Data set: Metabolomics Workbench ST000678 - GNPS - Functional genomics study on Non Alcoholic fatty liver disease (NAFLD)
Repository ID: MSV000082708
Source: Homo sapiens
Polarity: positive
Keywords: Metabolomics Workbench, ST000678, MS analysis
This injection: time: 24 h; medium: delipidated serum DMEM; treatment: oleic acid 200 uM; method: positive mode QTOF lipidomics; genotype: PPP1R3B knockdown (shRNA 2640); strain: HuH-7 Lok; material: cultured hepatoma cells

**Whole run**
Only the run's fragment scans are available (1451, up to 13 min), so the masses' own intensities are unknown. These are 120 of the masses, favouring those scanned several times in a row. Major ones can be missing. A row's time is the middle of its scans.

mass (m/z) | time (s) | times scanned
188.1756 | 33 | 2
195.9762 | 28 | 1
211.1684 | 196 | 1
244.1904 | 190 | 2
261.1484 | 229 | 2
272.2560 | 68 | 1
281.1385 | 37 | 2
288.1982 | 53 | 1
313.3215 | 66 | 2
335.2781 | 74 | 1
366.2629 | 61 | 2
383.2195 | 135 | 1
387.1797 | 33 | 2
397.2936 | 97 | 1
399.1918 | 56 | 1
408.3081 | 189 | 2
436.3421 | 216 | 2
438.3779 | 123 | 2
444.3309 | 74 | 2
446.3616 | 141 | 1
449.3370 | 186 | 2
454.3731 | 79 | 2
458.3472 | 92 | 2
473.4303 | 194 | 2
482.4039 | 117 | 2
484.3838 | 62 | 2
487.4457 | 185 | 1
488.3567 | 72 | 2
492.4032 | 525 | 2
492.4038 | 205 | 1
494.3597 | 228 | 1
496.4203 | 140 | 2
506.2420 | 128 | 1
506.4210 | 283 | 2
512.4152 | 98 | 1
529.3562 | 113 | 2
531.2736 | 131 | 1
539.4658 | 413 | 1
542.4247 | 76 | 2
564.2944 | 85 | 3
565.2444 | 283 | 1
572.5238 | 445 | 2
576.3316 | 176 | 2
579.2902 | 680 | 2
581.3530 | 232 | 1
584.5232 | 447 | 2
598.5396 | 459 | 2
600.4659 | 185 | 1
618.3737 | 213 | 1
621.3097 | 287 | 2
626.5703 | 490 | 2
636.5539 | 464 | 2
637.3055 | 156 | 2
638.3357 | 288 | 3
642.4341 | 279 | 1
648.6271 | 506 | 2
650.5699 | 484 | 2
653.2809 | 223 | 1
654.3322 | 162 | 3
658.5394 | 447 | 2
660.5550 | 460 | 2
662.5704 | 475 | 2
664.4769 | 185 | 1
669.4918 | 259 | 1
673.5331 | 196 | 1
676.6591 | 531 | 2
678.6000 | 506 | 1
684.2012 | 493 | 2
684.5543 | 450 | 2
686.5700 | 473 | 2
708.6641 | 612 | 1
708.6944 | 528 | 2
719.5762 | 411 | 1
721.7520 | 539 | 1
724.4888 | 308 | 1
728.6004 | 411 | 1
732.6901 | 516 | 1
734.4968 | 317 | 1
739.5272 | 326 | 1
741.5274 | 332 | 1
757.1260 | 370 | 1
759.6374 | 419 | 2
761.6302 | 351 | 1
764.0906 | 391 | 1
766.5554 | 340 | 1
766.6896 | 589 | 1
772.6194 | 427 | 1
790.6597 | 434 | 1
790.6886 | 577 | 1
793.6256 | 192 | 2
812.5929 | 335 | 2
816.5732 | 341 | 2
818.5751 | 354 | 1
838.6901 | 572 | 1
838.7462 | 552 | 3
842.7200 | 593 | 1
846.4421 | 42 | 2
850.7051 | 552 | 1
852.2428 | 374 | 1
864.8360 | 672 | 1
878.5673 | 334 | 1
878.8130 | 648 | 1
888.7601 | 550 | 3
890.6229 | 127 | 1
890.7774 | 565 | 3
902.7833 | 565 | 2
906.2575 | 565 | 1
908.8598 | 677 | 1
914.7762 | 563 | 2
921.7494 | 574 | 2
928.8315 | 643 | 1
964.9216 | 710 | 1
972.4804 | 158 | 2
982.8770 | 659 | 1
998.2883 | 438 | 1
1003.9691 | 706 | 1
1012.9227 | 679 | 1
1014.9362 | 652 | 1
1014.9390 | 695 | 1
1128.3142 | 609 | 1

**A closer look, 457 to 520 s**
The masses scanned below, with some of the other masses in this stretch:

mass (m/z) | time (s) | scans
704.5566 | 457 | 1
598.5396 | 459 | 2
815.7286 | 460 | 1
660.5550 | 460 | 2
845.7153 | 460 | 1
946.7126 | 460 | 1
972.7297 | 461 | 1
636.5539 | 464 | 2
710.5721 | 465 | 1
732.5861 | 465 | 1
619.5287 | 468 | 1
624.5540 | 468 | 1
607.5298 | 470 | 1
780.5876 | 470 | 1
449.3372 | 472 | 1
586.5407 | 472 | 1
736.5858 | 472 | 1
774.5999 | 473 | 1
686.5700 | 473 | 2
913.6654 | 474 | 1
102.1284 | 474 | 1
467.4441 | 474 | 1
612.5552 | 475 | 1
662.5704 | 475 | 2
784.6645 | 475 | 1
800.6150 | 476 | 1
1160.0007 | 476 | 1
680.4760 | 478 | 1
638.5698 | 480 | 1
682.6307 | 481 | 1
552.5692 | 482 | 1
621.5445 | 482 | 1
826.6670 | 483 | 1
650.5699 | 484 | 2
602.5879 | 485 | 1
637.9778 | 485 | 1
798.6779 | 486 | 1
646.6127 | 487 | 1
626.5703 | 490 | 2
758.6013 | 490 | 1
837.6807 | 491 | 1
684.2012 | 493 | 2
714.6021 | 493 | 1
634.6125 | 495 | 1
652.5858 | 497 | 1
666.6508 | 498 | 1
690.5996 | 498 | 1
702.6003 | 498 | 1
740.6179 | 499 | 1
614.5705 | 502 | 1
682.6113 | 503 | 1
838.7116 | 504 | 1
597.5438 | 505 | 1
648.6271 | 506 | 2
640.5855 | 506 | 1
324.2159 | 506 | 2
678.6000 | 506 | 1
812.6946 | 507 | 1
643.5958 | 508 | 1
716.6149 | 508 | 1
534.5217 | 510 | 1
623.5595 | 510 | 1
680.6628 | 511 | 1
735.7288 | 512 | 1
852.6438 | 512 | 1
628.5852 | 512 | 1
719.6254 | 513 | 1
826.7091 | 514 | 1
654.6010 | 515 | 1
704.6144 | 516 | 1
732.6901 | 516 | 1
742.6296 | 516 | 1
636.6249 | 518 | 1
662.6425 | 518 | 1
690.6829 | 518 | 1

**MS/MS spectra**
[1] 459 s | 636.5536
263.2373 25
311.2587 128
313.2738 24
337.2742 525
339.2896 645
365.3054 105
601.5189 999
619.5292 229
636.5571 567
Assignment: DG 18:1_18:2, C39H70O5, [M+NH4]+; diacylglycerol by its class-specific fragments.
Peak assignments:
636.5571 C39H74NO5+ precursor
619.5292 C39H71O5+ loss of NH3
601.5189 C39H69O4+ loss of H2O + NH3
365.3054 C23H41O3+
339.2896 C21H39O3+
337.2742 C21H37O3+
311.2587 C19H35O3+

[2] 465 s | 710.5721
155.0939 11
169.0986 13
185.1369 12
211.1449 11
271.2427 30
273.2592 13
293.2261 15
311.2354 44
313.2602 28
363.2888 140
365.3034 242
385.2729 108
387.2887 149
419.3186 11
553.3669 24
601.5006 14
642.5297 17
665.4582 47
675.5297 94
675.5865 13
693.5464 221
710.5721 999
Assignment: [M+NH4]+ of DG 42:8, C45H72O5 (rule-based lipid annotation).
Peak assignments:
710.5721 C45H76NO5+ precursor
693.5464 C45H73O5+ loss of NH3
601.5006 C42H65O2+
387.2887 C25H39O3+
385.2729 C25H37O3+
365.3034 C23H41O3+
363.2888 C23H39O3+
311.2354 C22H31O+
293.2261 C22H29+
273.2592 C20H33+
271.2427 C20H31+

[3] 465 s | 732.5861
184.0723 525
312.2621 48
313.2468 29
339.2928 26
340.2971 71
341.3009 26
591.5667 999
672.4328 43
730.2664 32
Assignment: Formula only (level 4): ion C41H83NO7P+; adduct uncertain.
Peak assignments:
184.0723 C5H15NO4P+

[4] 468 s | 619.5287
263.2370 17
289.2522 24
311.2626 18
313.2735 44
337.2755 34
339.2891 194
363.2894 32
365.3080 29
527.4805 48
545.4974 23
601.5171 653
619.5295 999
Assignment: Comes out with scan 1, and together they fit one molecule, C39H70O5, as [M+NH4]+ there and [M+H]+ here. That would make the ion C39H71O5+.
Peak assignments:
619.5295 C39H71O5+ precursor
601.5171 C39H69O4+ loss of H2O
527.4805 C36H63O2+ loss of C3H8O3
363.2894 C23H39O3+
339.2891 C21H39O3+
337.2755 C21H37O3+
313.2735 C19H37O3+

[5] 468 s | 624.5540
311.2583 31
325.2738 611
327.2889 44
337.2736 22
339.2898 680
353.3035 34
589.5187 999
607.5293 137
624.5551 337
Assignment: The fragments point to diacylglycerol: DG 17:1_18:1, C38H70O5, [M+NH4]+.
Peak assignments:
624.5551 C38H74NO5+ precursor
607.5293 C38H71O5+ loss of NH3
589.5187 C38H69O4+ loss of H2O + NH3
339.2898 C21H39O3+
327.2889 C20H39O3+
325.2738 C20H37O3+

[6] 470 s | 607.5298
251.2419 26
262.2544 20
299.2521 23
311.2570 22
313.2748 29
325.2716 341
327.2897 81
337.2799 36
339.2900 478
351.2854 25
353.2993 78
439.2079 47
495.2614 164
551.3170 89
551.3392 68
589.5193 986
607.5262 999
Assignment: Appears at about the same time as scan 5, and together they fit one molecule, C38H70O5, as [M+NH4]+ there and [M+H]+ here. The ion is then C38H71O5+.
Peak assignments:
607.5262 C38H71O5+ precursor
589.5193 C38H69O4+ loss of H2O
339.2900 C21H39O3+
327.2897 C20H39O3+
325.2716 C20H37O3+

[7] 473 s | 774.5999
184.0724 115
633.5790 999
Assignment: Ion formula C43H85NO8P+; adduct and structure open. (p = 0.96). Likely class: Glycerophospholipids.
Peak assignments:
633.5790 C41H77O4+
184.0724 C5H15NO4P+

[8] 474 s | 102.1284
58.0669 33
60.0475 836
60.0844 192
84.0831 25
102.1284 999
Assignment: Best ion formula, uncertain: C6H16N+.

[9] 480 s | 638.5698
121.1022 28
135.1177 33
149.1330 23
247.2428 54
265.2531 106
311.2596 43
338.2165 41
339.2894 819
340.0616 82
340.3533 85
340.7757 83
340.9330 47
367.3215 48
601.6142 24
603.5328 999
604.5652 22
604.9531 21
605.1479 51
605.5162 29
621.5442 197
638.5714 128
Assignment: Fragments are those of a diacylglycerol. Mass fits DG 18:1_18:1, C39H72O5, as [M+NH4]+.
Peak assignments:
638.5714 C39H76NO5+ precursor
621.5442 C39H73O5+ loss of NH3
603.5328 C39H71O4+ loss of H2O + NH3
367.3215 C23H43O3+
339.2894 C21H39O3+
311.2596 C19H35O3+
265.2531 C18H33O+
247.2428 C18H31+

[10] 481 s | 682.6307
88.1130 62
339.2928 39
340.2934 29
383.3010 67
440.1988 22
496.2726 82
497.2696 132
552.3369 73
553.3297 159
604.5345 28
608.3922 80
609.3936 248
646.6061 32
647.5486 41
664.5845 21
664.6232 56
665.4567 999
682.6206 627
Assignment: Best ion formula, uncertain: C42H84NO5+. Much of the strong signal is not assigned to this ion.

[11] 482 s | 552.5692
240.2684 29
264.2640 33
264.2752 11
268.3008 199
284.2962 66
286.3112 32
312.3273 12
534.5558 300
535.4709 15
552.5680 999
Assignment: Likely formula C36H73NO2 ([M+H]+, ion C36H74NO2+).

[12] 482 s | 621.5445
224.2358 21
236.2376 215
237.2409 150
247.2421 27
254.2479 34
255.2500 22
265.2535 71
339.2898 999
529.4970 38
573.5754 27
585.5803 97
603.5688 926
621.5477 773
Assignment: Appears at about the same time as scan 9, and the two masses fit one molecule, C39H72O5, as [M+NH4]+ there and [M+H]+ here. The ion is then C39H73O5+.

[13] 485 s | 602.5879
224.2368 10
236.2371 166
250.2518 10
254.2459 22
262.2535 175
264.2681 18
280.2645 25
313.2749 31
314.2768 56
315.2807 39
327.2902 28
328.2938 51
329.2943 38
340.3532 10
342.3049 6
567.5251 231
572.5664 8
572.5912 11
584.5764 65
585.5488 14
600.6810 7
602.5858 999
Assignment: Ion formula C40H76NO2+; adduct and structure open. (p = 0.97).
Peak assignments:
602.5858 C40H76NO2+ precursor
584.5764 C40H74NO+ loss of H2O
327.2902 C23H37N+•
313.2749 C22H35N+•
280.2645 C18H34NO+
264.2681 C18H34N+
262.2535 C18H32N+
250.2518 C17H32N+
236.2371 C16H30N+
224.2368 C15H30N+

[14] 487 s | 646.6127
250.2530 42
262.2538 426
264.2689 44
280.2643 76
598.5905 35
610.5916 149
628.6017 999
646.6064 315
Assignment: Likely formula C42H79NO3 ([M+H]+, ion C42H80NO3+). (p = 0.99). Likely class: Sphingolipids.
Peak assignments:
646.6064 C42H80NO3+ precursor
628.6017 C42H78NO2+ loss of H2O
610.5916 C42H76NO+ loss of 2 H2O
280.2643 C18H34NO+
264.2689 C18H34N+
262.2538 C18H32N+
250.2530 C17H32N+

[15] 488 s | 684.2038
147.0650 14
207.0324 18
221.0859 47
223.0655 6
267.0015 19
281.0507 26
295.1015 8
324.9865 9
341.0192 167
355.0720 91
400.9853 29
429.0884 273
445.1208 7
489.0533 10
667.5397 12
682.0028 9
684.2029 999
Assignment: Likely siloxane background ion. (p = 0.95)

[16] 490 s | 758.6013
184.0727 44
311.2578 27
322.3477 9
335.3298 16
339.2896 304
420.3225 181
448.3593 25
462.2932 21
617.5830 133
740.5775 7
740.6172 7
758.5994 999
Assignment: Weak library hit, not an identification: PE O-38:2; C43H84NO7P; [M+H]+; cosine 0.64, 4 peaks. Neutral losses: C2H8NO4P to 617.5830.

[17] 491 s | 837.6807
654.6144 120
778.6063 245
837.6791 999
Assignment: [M+Na]+ of SM 42:1;O2, C47H95N2O6P. (p = 0.94).
Peak assignments:
837.6791 C47H95N2NaO6P+ precursor
778.6063 C44H86NNaO6P+ loss of C3H9N

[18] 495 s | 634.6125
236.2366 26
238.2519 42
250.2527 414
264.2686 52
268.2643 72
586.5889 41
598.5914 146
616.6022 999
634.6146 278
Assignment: Likely formula C41H79NO3 ([M+H]+, ion C41H80NO3+). (p = 0.99). Likely class: Sphingolipids.
Peak assignments:
634.6146 C41H80NO3+ precursor
616.6022 C41H78NO2+ loss of H2O
598.5914 C41H76NO+ loss of 2 H2O
586.5889 C40H76NO+ loss of CH4O2
268.2643 C17H34NO+
264.2686 C18H34N+
250.2527 C17H32N+
238.2519 C16H32N+

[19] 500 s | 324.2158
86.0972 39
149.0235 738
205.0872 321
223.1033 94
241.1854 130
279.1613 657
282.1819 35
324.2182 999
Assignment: Best ion formula, uncertain: C18H30NO4+. The call may need more than this one scan.

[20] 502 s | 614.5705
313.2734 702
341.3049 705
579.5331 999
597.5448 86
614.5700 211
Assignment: DG 16:0_18:0, C37H72O5, [M+NH4]+; diacylglycerol by its class-specific fragments. Branching and the place of the chain on the backbone are not determined.
Peak assignments:
614.5700 C37H76NO5+ precursor
597.5448 C37H73O5+ loss of NH3
579.5331 C37H71O4+ loss of H2O + NH3
341.3049 C21H41O3+
313.2734 C19H37O3+

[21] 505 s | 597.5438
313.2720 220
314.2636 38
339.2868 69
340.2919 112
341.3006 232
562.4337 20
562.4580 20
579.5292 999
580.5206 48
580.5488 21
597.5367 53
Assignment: Appears at about the same time as scan 20, and together they fit one molecule, C37H72O5, as [M+NH4]+ there and [M+H]+ here. The ion is then C37H73O5+.

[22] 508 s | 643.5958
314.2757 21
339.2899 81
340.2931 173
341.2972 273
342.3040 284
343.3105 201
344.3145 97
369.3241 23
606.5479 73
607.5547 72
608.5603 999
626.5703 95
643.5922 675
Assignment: Formula candidates: C38H79N2O5+ 0.86. If right, neutral C38H75NO5, [M+NH4]+. If C38H79N2O5+: peaks explained: 626.5703 C38H76NO5+, 608.5603 C38H74NO4+, 343.3105 C23H39N2+, 341.2972 C23H37N2+, 339.2899 C21H39O3+. Neutral losses: H2O + NH3 to 608.5603.

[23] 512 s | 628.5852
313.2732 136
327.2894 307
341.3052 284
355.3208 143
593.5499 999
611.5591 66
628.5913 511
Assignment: [M+NH4]+ of DG 35:0, C38H74O5 (rule-based lipid annotation).
Peak assignments:
628.5913 C38H78NO5+ precursor
611.5591 C38H75O5+ loss of NH3
593.5499 C38H73O4+ loss of H2O + NH3
355.3208 C22H43O3+
341.3052 C21H41O3+
327.2894 C20H39O3+
313.2732 C19H37O3+

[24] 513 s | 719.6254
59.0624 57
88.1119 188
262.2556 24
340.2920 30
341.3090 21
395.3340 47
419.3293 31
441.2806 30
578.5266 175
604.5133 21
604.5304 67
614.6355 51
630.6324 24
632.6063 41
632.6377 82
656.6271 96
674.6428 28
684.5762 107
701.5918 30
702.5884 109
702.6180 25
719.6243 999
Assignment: Best ion formula, uncertain: C42H84N2NaO5+. This ion alone may not settle the call. (p = 0.81).
Peak assignments:
719.6243 C42H84N2NaO5+ precursor
632.6377 C42H82NO2+ loss of H2NNaO3
341.3090 C24H39N+•
88.1119 C5H14N+

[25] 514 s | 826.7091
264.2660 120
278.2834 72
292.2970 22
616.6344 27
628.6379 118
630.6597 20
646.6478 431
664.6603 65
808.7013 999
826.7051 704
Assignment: Neutral losses: H2O to 808.7013, C6H12O6 to 646.6478.

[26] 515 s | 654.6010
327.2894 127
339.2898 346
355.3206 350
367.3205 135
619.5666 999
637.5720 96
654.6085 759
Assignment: diacylglycerol; DG 37:1; C40H76O5; [M+NH4]+.
Peak assignments:
654.6085 C40H80NO5+ precursor
637.5720 C40H77O5+ loss of NH3
619.5666 C40H75O4+ loss of H2O + NH3
367.3205 C23H43O3+
355.3206 C22H43O3+
339.2898 C21H39O3+
327.2894 C20H39O3+

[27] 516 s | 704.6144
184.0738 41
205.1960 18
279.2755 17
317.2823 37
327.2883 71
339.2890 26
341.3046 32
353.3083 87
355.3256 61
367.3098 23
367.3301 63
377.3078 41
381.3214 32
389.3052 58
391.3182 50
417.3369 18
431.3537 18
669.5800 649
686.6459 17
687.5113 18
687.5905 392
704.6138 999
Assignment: Likely formula C44H78O5 ([M+NH4]+, ion C44H82NO5+). (p = 0.94). Likely class: Glycerolipids.
Peak assignments:
704.6138 C44H82NO5+ precursor
687.5905 C44H79O5+ loss of NH3
669.5800 C44H77O4+ loss of H2O + NH3
391.3182 C25H43O3+
389.3052 C25H41O3+
353.3083 C25H39N+•
341.3046 C21H41O3+
327.2883 C20H39O3+
317.2823 C22H37O+

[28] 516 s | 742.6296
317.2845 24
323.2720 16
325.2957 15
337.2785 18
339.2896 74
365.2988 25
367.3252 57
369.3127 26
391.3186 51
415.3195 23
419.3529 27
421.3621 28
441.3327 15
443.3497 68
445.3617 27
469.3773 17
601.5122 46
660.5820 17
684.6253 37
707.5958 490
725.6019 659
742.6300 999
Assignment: Ion formula C47H84NO5+; adduct and structure open.

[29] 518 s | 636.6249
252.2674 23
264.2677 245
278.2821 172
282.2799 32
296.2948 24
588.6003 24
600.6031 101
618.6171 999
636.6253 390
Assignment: Likely formula C41H81NO3 ([M+H]+, ion C41H82NO3+). (p = 0.99). Likely class: Sphingolipids.
Peak assignments:
636.6253 C41H82NO3+ precursor
618.6171 C41H80NO2+ loss of H2O
264.2677 C18H34N+

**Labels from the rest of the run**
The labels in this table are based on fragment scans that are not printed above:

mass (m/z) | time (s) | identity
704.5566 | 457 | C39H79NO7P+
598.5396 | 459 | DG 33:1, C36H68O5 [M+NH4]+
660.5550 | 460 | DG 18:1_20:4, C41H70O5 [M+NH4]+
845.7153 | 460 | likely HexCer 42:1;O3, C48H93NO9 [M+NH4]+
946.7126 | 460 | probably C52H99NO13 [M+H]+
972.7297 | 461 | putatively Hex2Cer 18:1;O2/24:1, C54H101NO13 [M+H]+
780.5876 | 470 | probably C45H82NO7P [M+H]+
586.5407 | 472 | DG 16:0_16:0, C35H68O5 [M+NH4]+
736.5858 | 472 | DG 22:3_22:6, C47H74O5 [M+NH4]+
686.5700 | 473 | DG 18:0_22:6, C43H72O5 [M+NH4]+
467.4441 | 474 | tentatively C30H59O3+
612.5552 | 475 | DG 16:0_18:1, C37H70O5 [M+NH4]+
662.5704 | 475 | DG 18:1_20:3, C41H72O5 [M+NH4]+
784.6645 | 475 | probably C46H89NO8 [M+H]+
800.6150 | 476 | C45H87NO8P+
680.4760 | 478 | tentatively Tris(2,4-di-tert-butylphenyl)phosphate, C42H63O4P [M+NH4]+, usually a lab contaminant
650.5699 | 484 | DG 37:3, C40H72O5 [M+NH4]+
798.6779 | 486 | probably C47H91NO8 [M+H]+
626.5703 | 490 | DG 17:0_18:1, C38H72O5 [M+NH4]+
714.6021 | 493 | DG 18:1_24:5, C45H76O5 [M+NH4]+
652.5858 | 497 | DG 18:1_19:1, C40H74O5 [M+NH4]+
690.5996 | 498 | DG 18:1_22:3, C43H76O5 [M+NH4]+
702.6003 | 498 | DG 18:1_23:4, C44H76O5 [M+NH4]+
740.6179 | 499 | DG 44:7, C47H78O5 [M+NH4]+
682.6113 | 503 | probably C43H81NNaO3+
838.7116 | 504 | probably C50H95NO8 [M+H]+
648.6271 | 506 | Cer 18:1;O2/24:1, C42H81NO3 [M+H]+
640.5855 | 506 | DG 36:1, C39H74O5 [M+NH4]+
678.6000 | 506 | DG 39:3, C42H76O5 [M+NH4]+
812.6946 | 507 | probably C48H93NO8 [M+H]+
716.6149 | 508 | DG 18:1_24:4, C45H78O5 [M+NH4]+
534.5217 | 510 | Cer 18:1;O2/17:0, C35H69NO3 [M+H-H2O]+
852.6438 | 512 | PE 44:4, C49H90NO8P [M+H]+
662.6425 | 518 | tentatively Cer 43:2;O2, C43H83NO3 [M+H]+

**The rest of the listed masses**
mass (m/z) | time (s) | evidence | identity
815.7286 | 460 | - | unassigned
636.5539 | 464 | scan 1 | DG 18:1_18:2, C39H70O5 [M+NH4]+
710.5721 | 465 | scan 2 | DG 42:8, C45H72O5 [M+NH4]+
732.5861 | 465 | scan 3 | C41H83NO7P+
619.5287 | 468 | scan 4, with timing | probably [M+H]+ of the molecule that gives 636.5539 (DG 18:1_18:2)
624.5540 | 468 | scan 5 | DG 17:1_18:1, C38H70O5 [M+NH4]+
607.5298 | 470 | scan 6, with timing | probably [M+H]+ of the molecule that gives 624.5540 (DG 17:1_18:1)
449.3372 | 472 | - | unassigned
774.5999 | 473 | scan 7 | C43H85NO8P+
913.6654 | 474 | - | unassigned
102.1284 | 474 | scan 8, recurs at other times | tentatively C6H16N+ (perhaps background, or a peak's tail)
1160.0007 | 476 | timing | probably [2M+Na]+ of the molecule that gives 586.5407 (DG 16:0_16:0)
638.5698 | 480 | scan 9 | DG 18:1_18:1, C39H72O5 [M+NH4]+
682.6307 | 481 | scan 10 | tentatively C42H84NO5+ (the spectrum may be mixed)
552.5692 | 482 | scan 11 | probably C36H73NO2 [M+H]+
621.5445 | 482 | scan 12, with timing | probably [M+H]+ of the molecule that gives 638.5698 (DG 18:1_18:1)
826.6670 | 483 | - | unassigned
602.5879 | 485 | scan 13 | C40H76NO2+
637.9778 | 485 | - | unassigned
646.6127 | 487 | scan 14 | probably C42H79NO3 [M+H]+
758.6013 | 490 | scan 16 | unassigned
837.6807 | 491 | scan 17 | SM 42:1;O2, C47H95N2O6P [M+Na]+
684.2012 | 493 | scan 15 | probably a siloxane background ion
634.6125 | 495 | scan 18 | probably C41H79NO3 [M+H]+
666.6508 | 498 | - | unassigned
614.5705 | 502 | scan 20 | DG 16:0_18:0, C37H72O5 [M+NH4]+
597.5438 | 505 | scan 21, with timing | probably [M+H]+ of the molecule that gives 614.5705 (DG 16:0_18:0)
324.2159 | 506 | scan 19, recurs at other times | tentatively C18H30NO4+ (perhaps background, or a peak's tail)
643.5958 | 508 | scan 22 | unassigned
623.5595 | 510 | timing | probably [M+H]+ of the molecule that gives 640.5855 (DG 36:1)
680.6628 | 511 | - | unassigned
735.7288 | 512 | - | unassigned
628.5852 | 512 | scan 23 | DG 35:0, C38H74O5 [M+NH4]+
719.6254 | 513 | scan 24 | tentatively C42H84N2NaO5+
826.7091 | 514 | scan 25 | unassigned
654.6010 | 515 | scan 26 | DG 37:1, C40H76O5 [M+NH4]+
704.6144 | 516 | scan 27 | probably C44H78O5 [M+NH4]+
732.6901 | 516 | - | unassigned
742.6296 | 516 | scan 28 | probably C47H84NO5+
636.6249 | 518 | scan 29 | probably C41H81NO3 [M+H]+
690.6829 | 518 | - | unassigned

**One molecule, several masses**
- At 464 s, 2 masses probably come from one molecule, DG 18:1_18:2 (C39H70O5): 636.5539 [M+NH4]+ and 619.5287 [M+H]+.
- At 468 s, 2 masses probably come from one molecule, DG 17:1_18:1 (C38H70O5): 624.5540 [M+NH4]+ and 607.5298 [M+H]+.
- At 472 s, 2 masses probably come from one molecule, DG 16:0_16:0 (C35H68O5): 586.5407 [M+NH4]+ and 1160.0007 [2M+Na]+.
- At 480 s, 2 masses probably come from one molecule, DG 18:1_18:1 (C39H72O5): 638.5698 [M+NH4]+ and 621.5445 [M+H]+.
- At 502 s, 2 masses probably come from one molecule, DG 16:0_18:0 (C37H72O5): 614.5705 [M+NH4]+ and 597.5438 [M+H]+.
- At 506 s, 2 masses probably come from one molecule, DG 36:1 (C39H74O5): 640.5855 [M+NH4]+ and 623.5595 [M+H]+.